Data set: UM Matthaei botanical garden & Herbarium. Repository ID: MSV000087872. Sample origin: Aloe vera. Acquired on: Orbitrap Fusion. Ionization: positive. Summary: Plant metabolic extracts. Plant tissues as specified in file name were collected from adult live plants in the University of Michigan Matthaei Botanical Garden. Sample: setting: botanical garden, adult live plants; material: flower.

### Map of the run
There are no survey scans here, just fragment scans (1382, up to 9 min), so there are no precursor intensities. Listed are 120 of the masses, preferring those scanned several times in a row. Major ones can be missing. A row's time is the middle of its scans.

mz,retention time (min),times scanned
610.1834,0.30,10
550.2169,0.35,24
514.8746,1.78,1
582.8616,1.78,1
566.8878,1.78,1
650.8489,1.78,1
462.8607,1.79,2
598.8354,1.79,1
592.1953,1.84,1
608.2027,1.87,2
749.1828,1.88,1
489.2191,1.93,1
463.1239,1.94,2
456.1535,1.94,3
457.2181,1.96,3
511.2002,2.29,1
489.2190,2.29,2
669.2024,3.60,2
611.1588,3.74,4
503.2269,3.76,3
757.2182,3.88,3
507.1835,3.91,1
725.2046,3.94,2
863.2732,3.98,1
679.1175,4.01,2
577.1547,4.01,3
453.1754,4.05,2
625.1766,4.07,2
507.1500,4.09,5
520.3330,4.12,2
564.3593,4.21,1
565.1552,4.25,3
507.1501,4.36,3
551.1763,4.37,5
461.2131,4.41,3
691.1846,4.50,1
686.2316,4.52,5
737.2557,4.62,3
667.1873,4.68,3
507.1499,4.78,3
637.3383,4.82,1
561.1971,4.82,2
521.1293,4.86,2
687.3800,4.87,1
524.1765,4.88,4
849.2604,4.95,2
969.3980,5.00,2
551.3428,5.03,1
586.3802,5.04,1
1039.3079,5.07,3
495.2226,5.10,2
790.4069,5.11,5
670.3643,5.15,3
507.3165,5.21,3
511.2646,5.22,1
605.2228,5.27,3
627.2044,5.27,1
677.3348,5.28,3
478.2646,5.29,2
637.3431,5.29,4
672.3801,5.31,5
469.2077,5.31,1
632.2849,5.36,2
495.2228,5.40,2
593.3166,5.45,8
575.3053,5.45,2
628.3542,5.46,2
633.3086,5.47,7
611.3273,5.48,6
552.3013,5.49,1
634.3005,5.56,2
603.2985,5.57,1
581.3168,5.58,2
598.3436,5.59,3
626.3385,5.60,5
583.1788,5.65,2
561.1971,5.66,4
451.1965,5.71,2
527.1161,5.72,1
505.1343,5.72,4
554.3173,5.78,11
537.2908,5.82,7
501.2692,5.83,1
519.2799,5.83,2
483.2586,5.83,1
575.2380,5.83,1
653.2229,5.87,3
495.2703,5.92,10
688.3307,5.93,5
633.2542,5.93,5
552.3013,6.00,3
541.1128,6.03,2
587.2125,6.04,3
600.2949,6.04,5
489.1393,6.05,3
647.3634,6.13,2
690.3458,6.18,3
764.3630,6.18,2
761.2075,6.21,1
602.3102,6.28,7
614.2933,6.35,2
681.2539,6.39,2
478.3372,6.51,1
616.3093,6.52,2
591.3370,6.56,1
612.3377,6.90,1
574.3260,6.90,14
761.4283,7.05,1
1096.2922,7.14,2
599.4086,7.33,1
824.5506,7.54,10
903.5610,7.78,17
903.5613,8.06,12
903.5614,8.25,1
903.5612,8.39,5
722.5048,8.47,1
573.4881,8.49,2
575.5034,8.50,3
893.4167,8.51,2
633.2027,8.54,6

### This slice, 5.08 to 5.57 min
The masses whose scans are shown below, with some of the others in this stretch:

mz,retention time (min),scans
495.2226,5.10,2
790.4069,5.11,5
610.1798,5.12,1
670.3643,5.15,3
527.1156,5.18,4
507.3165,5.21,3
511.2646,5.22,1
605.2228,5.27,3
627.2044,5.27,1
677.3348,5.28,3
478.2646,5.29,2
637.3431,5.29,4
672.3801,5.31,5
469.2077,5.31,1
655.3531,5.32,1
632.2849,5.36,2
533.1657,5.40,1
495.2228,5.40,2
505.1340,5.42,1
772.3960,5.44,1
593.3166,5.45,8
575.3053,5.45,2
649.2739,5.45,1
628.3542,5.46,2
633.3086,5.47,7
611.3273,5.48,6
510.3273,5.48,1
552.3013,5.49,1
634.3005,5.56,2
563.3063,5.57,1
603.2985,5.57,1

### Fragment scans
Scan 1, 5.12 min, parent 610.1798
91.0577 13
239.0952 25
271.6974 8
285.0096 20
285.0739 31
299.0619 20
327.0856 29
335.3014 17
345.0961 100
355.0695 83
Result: No formula scored well. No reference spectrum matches.

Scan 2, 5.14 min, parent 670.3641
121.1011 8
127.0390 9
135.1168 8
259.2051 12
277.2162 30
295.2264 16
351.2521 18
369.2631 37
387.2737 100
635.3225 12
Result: Ranked ion formulas (unconfirmed): C30H56NO15+ 0.68; C34H56NO10S+ 0.09. Top candidate: [M+NH4]+ of C30H52O15. If C30H56NO15+: fragments: 387.2737 C21H39O6+, 369.2631 C21H37O5+, 351.2521 C21H35O4+, 295.2264 C18H31O3+, 277.2162 C18H29O2+, 259.2051 C18H27O+, 135.1168 C10H15+, 127.0390 C6H7O3+, 121.1011 C9H13+. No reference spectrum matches.

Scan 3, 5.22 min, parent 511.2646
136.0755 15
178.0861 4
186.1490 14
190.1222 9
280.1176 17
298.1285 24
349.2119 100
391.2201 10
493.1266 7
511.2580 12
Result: Mass differences fit C6H10O5 to 349.2119. Ranked ion formulas (unconfirmed): C25H39N2O9+ 0.68. If C25H39N2O9+: assigned product ions: 349.2119 C19H29N2O4+, 298.1285 C14H20NO6+, 280.1176 C14H18NO5+, 190.1222 C12H16NO+, 186.1490 C10H20NO2+, 136.0755 C8H10NO+. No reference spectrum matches.

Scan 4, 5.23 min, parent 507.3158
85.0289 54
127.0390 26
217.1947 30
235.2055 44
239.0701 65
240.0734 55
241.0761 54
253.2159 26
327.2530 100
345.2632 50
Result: Best ion formula, uncertain: C25H47O10+.
Peak assignments:
m/z 345.2632 C19H37O5+
m/z 327.2530 C19H35O4+
m/z 253.2159 C16H29O2+
m/z 239.0701 C15H11O3+
m/z 235.2055 C16H27O+
m/z 217.1947 C16H25+
m/z 127.0390 C6H7O3+
m/z 85.0289 C4H5O2+

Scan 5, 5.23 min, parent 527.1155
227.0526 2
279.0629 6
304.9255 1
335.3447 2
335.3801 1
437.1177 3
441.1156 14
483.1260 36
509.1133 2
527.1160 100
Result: C24H24NaO12+; most likely C24H24O12 as [M+Na]+. No structure assigned.
Chance of each structure for C24H24O12 [M+Na]+:
O=C(O)CC(=O)OCC1OC(Oc2ccc(C3CC(=O)c4ccc(O)cc4O3)cc2)C(O)C(O)C1O 0.19
O=C(O)CC(=O)OCC1OC(Oc2ccc3c(c2)OCC(c2ccc(O)cc2)C3=O)C(O)C(O)C1O 0.16
O=C(O)CC(=O)OCC1OC(Oc2cc(O)c3c(c2)OC(c2ccccc2)CC3=O)C(O)C(O)C1O (in silico) 0.04
O=C(O)CC(=O)OCC1OC(Oc2ccc3c(c2)OC(c2ccc(O)cc2)CC3=O)C(O)C(O)C1O (in silico) 0.03
something else 0.58
Peak assignments:
m/z 527.1160 C24H24NaO12+ precursor
m/z 483.1260 C23H24NaO10+ (loss of CO2)
m/z 441.1156 C21H22NaO9+ (loss of C3H2O3)
m/z 279.0629 C15H12NaO4+
m/z 227.0526 C8H12NaO6+

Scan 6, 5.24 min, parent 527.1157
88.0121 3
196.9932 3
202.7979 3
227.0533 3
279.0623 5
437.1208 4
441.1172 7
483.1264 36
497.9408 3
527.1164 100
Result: C24H24NaO12+; most likely C24H24O12 as [M+Na]+. No structure assigned.
Chance of each structure for C24H24O12 [M+Na]+:
O=C(O)CC(=O)OCC1OC(Oc2ccc(C3CC(=O)c4ccc(O)cc4O3)cc2)C(O)C(O)C1O 0.19
O=C(O)CC(=O)OCC1OC(Oc2ccc3c(c2)OCC(c2ccc(O)cc2)C3=O)C(O)C(O)C1O 0.16
O=C(O)CC(=O)OCC1OC(Oc2cc(O)c3c(c2)OC(c2ccccc2)CC3=O)C(O)C(O)C1O (in silico) 0.04
O=C(O)CC(=O)OCC1OC(Oc2ccc3c(c2)OC(c2ccc(O)cc2)CC3=O)C(O)C(O)C1O (in silico) 0.03
something else 0.58
Peak assignments:
m/z 527.1164 C24H24NaO12+ precursor
m/z 483.1264 C23H24NaO10+ (loss of CO2)
m/z 441.1172 C21H22NaO9+ (loss of C3H2O3)
m/z 437.1208 C22H22NaO8+ (loss of C2H2O4)
m/z 279.0623 C15H12NaO4+
m/z 227.0533 C8H12NaO6+

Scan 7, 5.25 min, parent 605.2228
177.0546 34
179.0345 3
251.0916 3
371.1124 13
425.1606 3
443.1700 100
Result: C30H37O13+; most likely C30H36O13 as [M+H]+. No structure assigned.
Peak assignments:
m/z 443.1700 C24H27O8+
m/z 371.1124 C20H19O7+
m/z 177.0546 C10H9O3+

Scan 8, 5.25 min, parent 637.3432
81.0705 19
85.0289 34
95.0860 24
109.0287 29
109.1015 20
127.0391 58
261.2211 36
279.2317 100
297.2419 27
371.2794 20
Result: C30H53O14+; most likely C30H52O14 as [M+H]+. No structure assigned.
Peak assignments:
m/z 371.2794 C21H39O5+
m/z 297.2419 C18H33O3+
m/z 279.2317 C18H31O2+
m/z 261.2211 C18H29O+
m/z 127.0391 C6H7O3+
m/z 109.1015 C8H13+
m/z 109.0287 C6H5O2+
m/z 95.0860 C7H11+
m/z 85.0289 C4H5O2+
m/z 81.0705 C6H9+

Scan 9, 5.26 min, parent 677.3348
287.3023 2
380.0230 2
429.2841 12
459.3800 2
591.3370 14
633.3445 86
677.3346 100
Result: Mass differences fit CO2 to 633.3445, C3H2O3 to 591.3370. No formula scored well. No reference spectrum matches.

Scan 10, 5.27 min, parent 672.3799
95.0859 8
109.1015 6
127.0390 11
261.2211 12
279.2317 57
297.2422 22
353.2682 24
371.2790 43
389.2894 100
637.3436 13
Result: Mass differences fit H2O + NH3 to 637.3436. Ranked ion formulas (unconfirmed): C30H58NO15+ 0.81. Top candidate: [M+NH4]+ of C30H54O15. If C30H58NO15+: assigned ions: 637.3436 C30H53O14+, 389.2894 C21H41O6+, 371.2790 C21H39O5+, 353.2682 C21H37O4+, 297.2422 C18H33O3+, 279.2317 C18H31O2+, 261.2211 C18H29O+, 127.0390 C6H7O3+, 109.1015 C8H13+, 95.0859 C7H11+. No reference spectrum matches.

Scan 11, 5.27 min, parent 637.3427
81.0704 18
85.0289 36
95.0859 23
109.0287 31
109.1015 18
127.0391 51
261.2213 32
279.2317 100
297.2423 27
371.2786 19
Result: C30H53O14+; most likely C30H52O14 as [M+H]+. No structure assigned.
Peak assignments:
m/z 371.2786 C21H39O5+
m/z 297.2423 C18H33O3+
m/z 279.2317 C18H31O2+
m/z 261.2213 C18H29O+
m/z 127.0391 C6H7O3+
m/z 109.1015 C8H13+
m/z 109.0287 C6H5O2+
m/z 95.0859 C7H11+
m/z 85.0289 C4H5O2+
m/z 81.0704 C6H9+

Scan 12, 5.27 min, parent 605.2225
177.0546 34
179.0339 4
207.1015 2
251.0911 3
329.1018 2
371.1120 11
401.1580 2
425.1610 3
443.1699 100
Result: C30H37O13+; most likely C30H36O13 as [M+H]+. No structure assigned.
Peak assignments:
m/z 443.1699 C24H27O8+
m/z 371.1120 C20H19O7+
m/z 177.0546 C10H9O3+

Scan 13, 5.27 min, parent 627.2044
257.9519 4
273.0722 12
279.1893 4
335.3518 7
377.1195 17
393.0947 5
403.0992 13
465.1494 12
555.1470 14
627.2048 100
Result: Elutes with scan 7, and together they fit one molecule, C30H36O13, as [M+H]+ there and [M+Na]+ here. The ion is then C30H36NaO13+.
Peak assignments:
m/z 627.2048 C30H36NaO13+ precursor
m/z 555.1470 C26H28NaO12+ (loss of C4H8O)
m/z 403.0992 C18H20NaO9+
m/z 393.0947 C20H18NaO7+
m/z 377.1195 C17H22NaO8+
m/z 273.0722 C13H14NaO5+

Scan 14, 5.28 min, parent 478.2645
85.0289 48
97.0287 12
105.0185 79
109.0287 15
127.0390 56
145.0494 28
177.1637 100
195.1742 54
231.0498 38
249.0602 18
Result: C22H40NO10+; most likely C22H36O10 as [M+NH4]+. No structure assigned.
Peak assignments:
m/z 249.0602 C9H13O8+
m/z 231.0498 C9H11O7+
m/z 195.1742 C13H23O+
m/z 177.1637 C13H21+
m/z 145.0494 C6H9O4+
m/z 127.0390 C6H7O3+
m/z 109.0287 C6H5O2+
m/z 105.0185 C3H5O4+
m/z 97.0287 C5H5O2+
m/z 85.0289 C4H5O2+

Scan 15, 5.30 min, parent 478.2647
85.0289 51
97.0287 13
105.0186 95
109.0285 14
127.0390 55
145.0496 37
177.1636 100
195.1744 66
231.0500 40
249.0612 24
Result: C22H40NO10+; most likely C22H36O10 as [M+NH4]+. No structure assigned.
Peak assignments:
m/z 249.0612 C9H13O8+
m/z 231.0500 C9H11O7+
m/z 195.1744 C13H23O+
m/z 177.1636 C13H21+
m/z 145.0496 C6H9O4+
m/z 127.0390 C6H7O3+
m/z 109.0285 C6H5O2+
m/z 105.0186 C3H5O4+
m/z 97.0287 C5H5O2+
m/z 85.0289 C4H5O2+

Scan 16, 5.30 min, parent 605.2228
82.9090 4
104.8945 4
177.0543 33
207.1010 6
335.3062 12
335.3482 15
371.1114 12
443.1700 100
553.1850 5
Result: Ion formula C30H37O13+; adduct and structure open.
Peak assignments:
m/z 443.1700 C24H27O8+
m/z 371.1114 C20H19O7+
m/z 207.1010 C12H15O3+
m/z 177.0543 C10H9O3+

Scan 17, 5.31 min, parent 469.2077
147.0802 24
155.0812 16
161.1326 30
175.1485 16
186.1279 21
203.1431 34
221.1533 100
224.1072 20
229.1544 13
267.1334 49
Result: Best ion formula, uncertain: C23H33O10+.
Peak assignments:
m/z 221.1533 C14H21O2+
m/z 203.1431 C14H19O+
m/z 175.1485 C13H19+
m/z 161.1326 C12H17+
m/z 147.0802 C10H11O+

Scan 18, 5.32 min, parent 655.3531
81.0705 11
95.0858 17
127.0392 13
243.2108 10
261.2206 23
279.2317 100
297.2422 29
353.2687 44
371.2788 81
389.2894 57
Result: Best ion formula, uncertain: C30H55O15+. Another ion of the same compound would help confirm this.
Peak assignments:
m/z 389.2894 C21H41O6+
m/z 371.2788 C21H39O5+
m/z 353.2687 C21H37O4+
m/z 297.2422 C18H33O3+
m/z 279.2317 C18H31O2+
m/z 261.2206 C18H29O+
m/z 243.2108 C18H27+
m/z 127.0392 C6H7O3+
m/z 95.0858 C7H11+
m/z 81.0705 C6H9+

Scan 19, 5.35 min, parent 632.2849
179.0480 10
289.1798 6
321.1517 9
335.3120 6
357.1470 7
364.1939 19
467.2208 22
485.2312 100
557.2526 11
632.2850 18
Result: Best ion formula, uncertain: C28H46N3O11S+.
Peak assignments:
m/z 632.2850 C28H46N3O11S+ precursor
m/z 557.2526 C26H41N2O9S+ (loss of C2H5NO2)
m/z 467.2208 C23H35N2O6S+
m/z 364.1939 C20H30NO3S+
m/z 357.1470 C16H25N2O5S+
m/z 321.1517 C18H25O3S+
m/z 289.1798 C18H25O3+

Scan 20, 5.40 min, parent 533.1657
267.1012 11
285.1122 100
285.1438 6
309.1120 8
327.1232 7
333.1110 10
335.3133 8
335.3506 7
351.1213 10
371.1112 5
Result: Best ion formula, uncertain: C26H29O12+.
Peak assignments:
m/z 371.1112 C20H19O7+
m/z 351.1213 C21H19O5+
m/z 333.1110 C21H17O4+
m/z 327.1232 C19H19O5+
m/z 309.1120 C19H17O4+
m/z 285.1122 C17H17O4+
m/z 267.1012 C17H15O3+

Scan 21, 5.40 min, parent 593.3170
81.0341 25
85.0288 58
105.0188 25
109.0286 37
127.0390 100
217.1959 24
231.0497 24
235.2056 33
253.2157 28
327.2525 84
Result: Ion formula C28H49O13+; adduct and structure open.
Peak assignments:
m/z 327.2525 C19H35O4+
m/z 253.2157 C16H29O2+
m/z 235.2056 C16H27O+
m/z 231.0497 C9H11O7+
m/z 217.1959 C16H25+
m/z 127.0390 C6H7O3+
m/z 109.0286 C6H5O2+
m/z 105.0188 C3H5O4+
m/z 85.0288 C4H5O2+
m/z 81.0341 C5H5O+

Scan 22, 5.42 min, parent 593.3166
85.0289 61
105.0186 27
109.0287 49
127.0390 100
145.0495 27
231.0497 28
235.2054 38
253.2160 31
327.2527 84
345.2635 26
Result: Ion formula C28H49O13+; adduct and structure open.
Peak assignments:
m/z 345.2635 C19H37O5+
m/z 327.2527 C19H35O4+
m/z 253.2160 C16H29O2+
m/z 235.2054 C16H27O+
m/z 231.0497 C9H11O7+
m/z 145.0495 C6H9O4+
m/z 127.0390 C6H7O3+
m/z 109.0287 C6H5O2+
m/z 105.0186 C3H5O4+
m/z 85.0289 C4H5O2+

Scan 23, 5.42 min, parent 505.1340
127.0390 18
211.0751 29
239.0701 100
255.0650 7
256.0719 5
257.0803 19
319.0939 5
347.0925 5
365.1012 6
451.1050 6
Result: C24H25O12+; most likely C24H24O12 as [M+H]+. No structure assigned.
Peak assignments:
m/z 451.1050 C24H19O9+ (loss of 3 H2O)
m/z 365.1012 C21H17O6+
m/z 347.0925 C21H15O5+
m/z 257.0803 C15H13O4+
m/z 255.0650 C15H11O4+
m/z 239.0701 C15H11O3+
m/z 211.0751 C14H11O2+
m/z 127.0390 C6H7O3+

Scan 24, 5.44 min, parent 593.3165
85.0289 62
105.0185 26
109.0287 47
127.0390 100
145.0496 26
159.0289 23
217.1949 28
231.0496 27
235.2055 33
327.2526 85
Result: Ion formula C28H49O13+; adduct and structure open.
Peak assignments:
m/z 327.2526 C19H35O4+
m/z 235.2055 C16H27O+
m/z 231.0496 C9H11O7+
m/z 217.1949 C16H25+
m/z 159.0289 C6H7O5+
m/z 145.0496 C6H9O4+
m/z 127.0390 C6H7O3+
m/z 109.0287 C6H5O2+
m/z 105.0185 C3H5O4+
m/z 85.0289 C4H5O2+

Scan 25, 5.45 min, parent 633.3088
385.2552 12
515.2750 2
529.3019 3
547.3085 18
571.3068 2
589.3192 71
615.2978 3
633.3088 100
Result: Mass differences fit CO2 to 589.3192, C3H2O3 to 547.3085. No formula scored well. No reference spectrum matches.

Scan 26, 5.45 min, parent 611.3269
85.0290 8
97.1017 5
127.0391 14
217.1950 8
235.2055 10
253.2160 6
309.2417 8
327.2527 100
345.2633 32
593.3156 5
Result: Best ion formula, uncertain: C28H51O14+. Another ion of the same compound would help confirm this.
Peak assignments:
m/z 593.3156 C28H49O13+ (loss of H2O)
m/z 345.2633 C19H37O5+
m/z 327.2527 C19H35O4+
m/z 309.2417 C19H33O3+
m/z 253.2160 C16H29O2+
m/z 235.2055 C16H27O+
m/z 217.1950 C16H25+
m/z 127.0391 C6H7O3+
m/z 97.1017 C7H13+
m/z 85.0290 C4H5O2+

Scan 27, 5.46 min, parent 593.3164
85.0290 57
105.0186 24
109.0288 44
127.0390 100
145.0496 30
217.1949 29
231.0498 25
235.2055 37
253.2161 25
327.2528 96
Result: Ion formula C28H49O13+; adduct and structure open.
Peak assignments:
m/z 327.2528 C19H35O4+
m/z 253.2161 C16H29O2+
m/z 235.2055 C16H27O+
m/z 231.0498 C9H11O7+
m/z 217.1949 C16H25+
m/z 145.0496 C6H9O4+
m/z 127.0390 C6H7O3+
m/z 109.0288 C6H5O2+
m/z 105.0186 C3H5O4+
m/z 85.0290 C4H5O2+

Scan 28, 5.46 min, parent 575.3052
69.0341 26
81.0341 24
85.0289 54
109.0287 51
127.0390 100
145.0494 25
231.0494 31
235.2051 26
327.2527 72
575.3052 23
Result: Best ion formula, uncertain: C28H47O12+.
Peak assignments:
m/z 575.3052 C28H47O12+ precursor
m/z 327.2527 C19H35O4+
m/z 235.2051 C16H27O+
m/z 231.0494 C9H11O7+
m/z 145.0494 C6H9O4+
m/z 127.0390 C6H7O3+
m/z 109.0287 C6H5O2+
m/z 85.0289 C4H5O2+
m/z 81.0341 C5H5O+
m/z 69.0341 C4H5O+

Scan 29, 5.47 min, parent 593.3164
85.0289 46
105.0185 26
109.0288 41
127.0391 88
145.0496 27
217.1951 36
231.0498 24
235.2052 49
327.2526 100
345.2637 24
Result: Ion formula C28H49O13+; adduct and structure open.
Peak assignments:
m/z 345.2637 C19H37O5+
m/z 327.2526 C19H35O4+
m/z 235.2052 C16H27O+
m/z 231.0498 C9H11O7+
m/z 217.1951 C16H25+
m/z 145.0496 C6H9O4+
m/z 127.0391 C6H7O3+
m/z 109.0288 C6H5O2+
m/z 105.0185 C3H5O4+
m/z 85.0289 C4H5O2+

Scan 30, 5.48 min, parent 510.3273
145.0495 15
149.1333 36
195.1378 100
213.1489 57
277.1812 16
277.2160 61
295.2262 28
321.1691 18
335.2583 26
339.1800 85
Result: Ion formula C24H48NO10+; adduct and structure open.
Peak assignments:
m/z 335.2583 C21H35O3+
m/z 277.2160 C18H29O2+
m/z 277.1812 C17H25O3+
m/z 213.1489 C12H21O3+
m/z 195.1378 C12H19O2+
m/z 149.1333 C11H17+
m/z 145.0495 C6H9O4+

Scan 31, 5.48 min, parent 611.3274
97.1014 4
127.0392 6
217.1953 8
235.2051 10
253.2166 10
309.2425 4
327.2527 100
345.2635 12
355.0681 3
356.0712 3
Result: Ion formula C28H51O14+; adduct and structure open. Another ion of the same compound would help confirm this.
Peak assignments:
m/z 345.2635 C19H37O5+
m/z 327.2527 C19H35O4+
m/z 253.2166 C16H29O2+
m/z 235.2051 C16H27O+
m/z 217.1953 C16H25+
m/z 127.0392 C6H7O3+
m/z 97.1014 C7H13+

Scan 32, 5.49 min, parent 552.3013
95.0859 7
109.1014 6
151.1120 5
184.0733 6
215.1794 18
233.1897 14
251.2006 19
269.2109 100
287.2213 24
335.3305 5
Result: C25H46NO12+; most likely C25H42O12 as [M+NH4]+. No structure assigned.
Peak assignments:
m/z 287.2213 C16H31O4+
m/z 269.2109 C16H29O3+
m/z 251.2006 C16H27O2+
m/z 233.1897 C16H25O+
m/z 215.1794 C16H23+
m/z 151.1120 C10H15O+
m/z 109.1014 C8H13+
m/z 95.0859 C7H11+

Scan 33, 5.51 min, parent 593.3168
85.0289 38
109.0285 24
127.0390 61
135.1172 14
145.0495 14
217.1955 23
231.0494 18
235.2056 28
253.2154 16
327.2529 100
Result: Ion formula C28H49O13+; adduct and structure open.
Peak assignments:
m/z 327.2529 C19H35O4+
m/z 253.2154 C16H29O2+
m/z 235.2056 C16H27O+
m/z 231.0494 C9H11O7+
m/z 217.1955 C16H25+
m/z 145.0495 C6H9O4+
m/z 135.1172 C10H15+
m/z 127.0390 C6H7O3+
m/z 109.0285 C6H5O2+
m/z 85.0289 C4H5O2+

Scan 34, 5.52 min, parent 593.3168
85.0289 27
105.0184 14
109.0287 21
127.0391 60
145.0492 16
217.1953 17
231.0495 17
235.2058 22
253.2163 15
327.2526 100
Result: Ion formula C28H49O13+; adduct and structure open.
Peak assignments:
m/z 327.2526 C19H35O4+
m/z 253.2163 C16H29O2+
m/z 235.2058 C16H27O+
m/z 231.0495 C9H11O7+
m/z 217.1953 C16H25+
m/z 145.0492 C6H9O4+
m/z 127.0391 C6H7O3+
m/z 109.0287 C6H5O2+
m/z 105.0184 C3H5O4+
m/z 85.0289 C4H5O2+

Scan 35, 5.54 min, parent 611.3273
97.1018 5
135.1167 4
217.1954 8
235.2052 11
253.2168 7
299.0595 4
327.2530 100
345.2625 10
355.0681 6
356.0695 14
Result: Best ion formula, uncertain: C28H51O14+. Another ion of the same compound would help confirm this.
Peak assignments:
m/z 345.2625 C19H37O5+
m/z 327.2530 C19H35O4+
m/z 253.2168 C16H29O2+
m/z 235.2052 C16H27O+
m/z 217.1954 C16H25+
m/z 135.1167 C10H15+
m/z 97.1018 C7H13+

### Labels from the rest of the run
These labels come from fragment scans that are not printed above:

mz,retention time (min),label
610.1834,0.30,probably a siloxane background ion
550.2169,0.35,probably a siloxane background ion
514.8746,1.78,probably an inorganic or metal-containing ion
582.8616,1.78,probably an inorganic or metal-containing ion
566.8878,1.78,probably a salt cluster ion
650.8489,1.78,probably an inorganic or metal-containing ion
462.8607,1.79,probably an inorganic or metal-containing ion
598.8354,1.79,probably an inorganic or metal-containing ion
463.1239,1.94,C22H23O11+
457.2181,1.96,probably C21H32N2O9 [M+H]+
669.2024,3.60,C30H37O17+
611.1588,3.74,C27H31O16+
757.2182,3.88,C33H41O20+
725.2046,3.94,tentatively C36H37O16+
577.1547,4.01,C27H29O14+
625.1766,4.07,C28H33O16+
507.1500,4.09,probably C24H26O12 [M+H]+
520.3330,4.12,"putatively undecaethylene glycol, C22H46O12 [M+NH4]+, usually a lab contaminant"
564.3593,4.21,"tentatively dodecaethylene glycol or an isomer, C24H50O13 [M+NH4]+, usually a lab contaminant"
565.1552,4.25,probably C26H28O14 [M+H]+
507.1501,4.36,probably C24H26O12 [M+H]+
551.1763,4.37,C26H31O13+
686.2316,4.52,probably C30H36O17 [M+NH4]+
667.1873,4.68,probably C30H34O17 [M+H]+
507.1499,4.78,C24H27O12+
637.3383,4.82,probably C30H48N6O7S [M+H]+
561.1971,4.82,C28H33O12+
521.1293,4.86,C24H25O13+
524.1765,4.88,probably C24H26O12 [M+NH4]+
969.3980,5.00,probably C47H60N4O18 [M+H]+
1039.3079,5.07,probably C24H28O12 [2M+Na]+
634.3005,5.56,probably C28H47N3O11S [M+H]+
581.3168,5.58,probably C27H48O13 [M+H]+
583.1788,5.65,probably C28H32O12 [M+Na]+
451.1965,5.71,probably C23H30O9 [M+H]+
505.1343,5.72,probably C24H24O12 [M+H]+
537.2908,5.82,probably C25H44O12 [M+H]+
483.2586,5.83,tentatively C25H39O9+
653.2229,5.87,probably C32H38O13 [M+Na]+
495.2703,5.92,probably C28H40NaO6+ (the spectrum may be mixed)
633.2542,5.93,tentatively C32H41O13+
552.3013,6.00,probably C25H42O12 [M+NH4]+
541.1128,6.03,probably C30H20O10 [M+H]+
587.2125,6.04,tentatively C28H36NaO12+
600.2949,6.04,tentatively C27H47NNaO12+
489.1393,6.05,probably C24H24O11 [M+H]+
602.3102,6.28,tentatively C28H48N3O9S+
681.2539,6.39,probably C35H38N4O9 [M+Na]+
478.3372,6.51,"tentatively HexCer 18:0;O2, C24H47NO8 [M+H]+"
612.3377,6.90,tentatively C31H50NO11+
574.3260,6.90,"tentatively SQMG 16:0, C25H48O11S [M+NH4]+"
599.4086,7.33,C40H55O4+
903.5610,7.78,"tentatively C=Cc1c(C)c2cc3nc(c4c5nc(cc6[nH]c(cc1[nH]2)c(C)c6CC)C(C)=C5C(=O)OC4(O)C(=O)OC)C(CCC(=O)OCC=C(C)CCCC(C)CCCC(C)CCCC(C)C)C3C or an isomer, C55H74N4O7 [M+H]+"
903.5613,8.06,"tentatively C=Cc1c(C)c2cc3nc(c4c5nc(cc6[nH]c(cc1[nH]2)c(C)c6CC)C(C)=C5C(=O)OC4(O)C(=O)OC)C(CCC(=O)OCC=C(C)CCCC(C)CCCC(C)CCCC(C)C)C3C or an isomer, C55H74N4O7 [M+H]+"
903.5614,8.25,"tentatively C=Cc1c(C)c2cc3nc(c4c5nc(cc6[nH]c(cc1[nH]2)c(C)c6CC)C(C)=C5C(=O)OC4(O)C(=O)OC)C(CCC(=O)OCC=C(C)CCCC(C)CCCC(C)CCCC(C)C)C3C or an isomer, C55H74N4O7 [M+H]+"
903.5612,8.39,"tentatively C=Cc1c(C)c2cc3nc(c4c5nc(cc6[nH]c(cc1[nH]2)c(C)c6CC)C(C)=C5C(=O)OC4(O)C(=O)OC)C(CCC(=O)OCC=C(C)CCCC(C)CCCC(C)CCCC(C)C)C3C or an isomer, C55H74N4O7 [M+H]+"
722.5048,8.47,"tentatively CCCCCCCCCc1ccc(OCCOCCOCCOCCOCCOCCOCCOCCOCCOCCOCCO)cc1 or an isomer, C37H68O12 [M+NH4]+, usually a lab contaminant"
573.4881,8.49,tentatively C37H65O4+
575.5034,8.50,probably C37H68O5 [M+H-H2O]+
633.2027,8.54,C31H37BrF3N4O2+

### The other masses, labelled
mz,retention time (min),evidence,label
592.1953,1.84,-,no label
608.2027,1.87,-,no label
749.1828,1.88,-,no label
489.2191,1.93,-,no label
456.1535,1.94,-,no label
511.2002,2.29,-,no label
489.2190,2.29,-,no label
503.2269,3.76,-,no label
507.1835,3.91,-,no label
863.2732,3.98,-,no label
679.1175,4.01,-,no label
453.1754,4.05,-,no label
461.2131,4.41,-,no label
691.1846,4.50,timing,probably [M+Na]+ of the molecule that gives 686.2316 (C30H36O17)
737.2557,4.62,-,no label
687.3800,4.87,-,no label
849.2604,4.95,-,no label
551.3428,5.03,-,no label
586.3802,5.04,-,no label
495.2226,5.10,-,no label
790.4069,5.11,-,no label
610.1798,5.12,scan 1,no label
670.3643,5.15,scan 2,no label
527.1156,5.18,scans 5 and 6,probably C24H24O12 [M+Na]+
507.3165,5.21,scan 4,tentatively C25H47O10+
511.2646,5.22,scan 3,no label
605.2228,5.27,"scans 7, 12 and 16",probably C30H36O13 [M+H]+
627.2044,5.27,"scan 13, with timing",probably [M+Na]+ of the molecule that gives 605.2228 (C30H36O13)
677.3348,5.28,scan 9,no label
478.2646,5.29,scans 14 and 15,probably C22H36O10 [M+NH4]+
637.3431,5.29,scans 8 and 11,probably C30H52O14 [M+H]+
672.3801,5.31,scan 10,no label
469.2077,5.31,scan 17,tentatively C23H33O10+
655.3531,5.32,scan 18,tentatively C30H55O15+
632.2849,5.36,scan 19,tentatively C28H46N3O11S+
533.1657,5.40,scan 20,tentatively C26H29O12+
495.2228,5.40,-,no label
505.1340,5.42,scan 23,probably C24H24O12 [M+H]+
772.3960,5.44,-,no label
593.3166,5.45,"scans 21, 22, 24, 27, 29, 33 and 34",C28H49O13+
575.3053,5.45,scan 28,tentatively C28H47O12+
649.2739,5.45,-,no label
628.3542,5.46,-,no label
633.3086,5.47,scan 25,no label
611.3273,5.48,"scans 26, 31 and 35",tentatively C28H51O14+
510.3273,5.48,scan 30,C24H48NO10+
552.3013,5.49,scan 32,probably C25H42O12 [M+NH4]+
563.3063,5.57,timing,probably [M+H-H2O]+ of the molecule that gives 581.3168 (C27H48O13)
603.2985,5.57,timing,probably [M+Na]+ of the molecule that gives 581.3168 (C27H48O13)
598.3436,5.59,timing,probably [M+NH4]+ of the molecule that gives 581.3168 (C27H48O13)
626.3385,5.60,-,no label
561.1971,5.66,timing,probably [M+H]+ of the molecule that gives 583.1788 (C28H32O12)
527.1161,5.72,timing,probably [M+Na]+ of the molecule that gives 505.1343 (C24H24O12)
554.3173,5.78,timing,probably [M+NH4]+ of the molecule that gives 537.2908 (C25H44O12)
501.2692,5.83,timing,probably [M+H-2H2O]+ of the molecule that gives 537.2908 (C25H44O12)
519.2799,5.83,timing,probably [M+H-H2O]+ of the molecule that gives 537.2908 (C25H44O12)
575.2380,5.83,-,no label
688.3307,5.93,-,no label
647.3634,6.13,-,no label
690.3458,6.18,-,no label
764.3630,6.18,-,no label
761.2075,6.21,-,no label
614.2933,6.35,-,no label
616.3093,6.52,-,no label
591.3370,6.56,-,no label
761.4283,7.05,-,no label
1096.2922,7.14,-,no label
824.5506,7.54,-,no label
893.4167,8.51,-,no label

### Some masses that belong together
- At 4.52 min, 2 masses probably come from one molecule, C30H36O17: 686.2316 [M+NH4]+ and 691.1846 [M+Na]+.
- At 5.27 min, 2 masses probably come from one molecule, C30H36O13: 605.2228 [M+H]+ and 627.2044 [M+Na]+.
- At 5.58 min, 4 masses probably come from one molecule, C27H48O13: 581.3168 [M+H]+, 603.2985 [M+Na]+, 598.3436 [M+NH4]+ and 563.3063 [M+H-H2O]+.
- At 5.65 min, 2 masses probably come from one molecule, C28H32O12: 583.1788 [M+Na]+ and 561.1971 [M+H]+.
- At 5.72 min, 2 masses probably come from one molecule, C24H24O12: 505.1343 [M+H]+ and 527.1161 [M+Na]+.
- At 5.82 min, 4 masses probably come from one molecule, C25H44O12: 537.2908 [M+H]+, 554.3173 [M+NH4]+, 519.2799 [M+H-H2O]+ and 501.2692 [M+H-2H2O]+.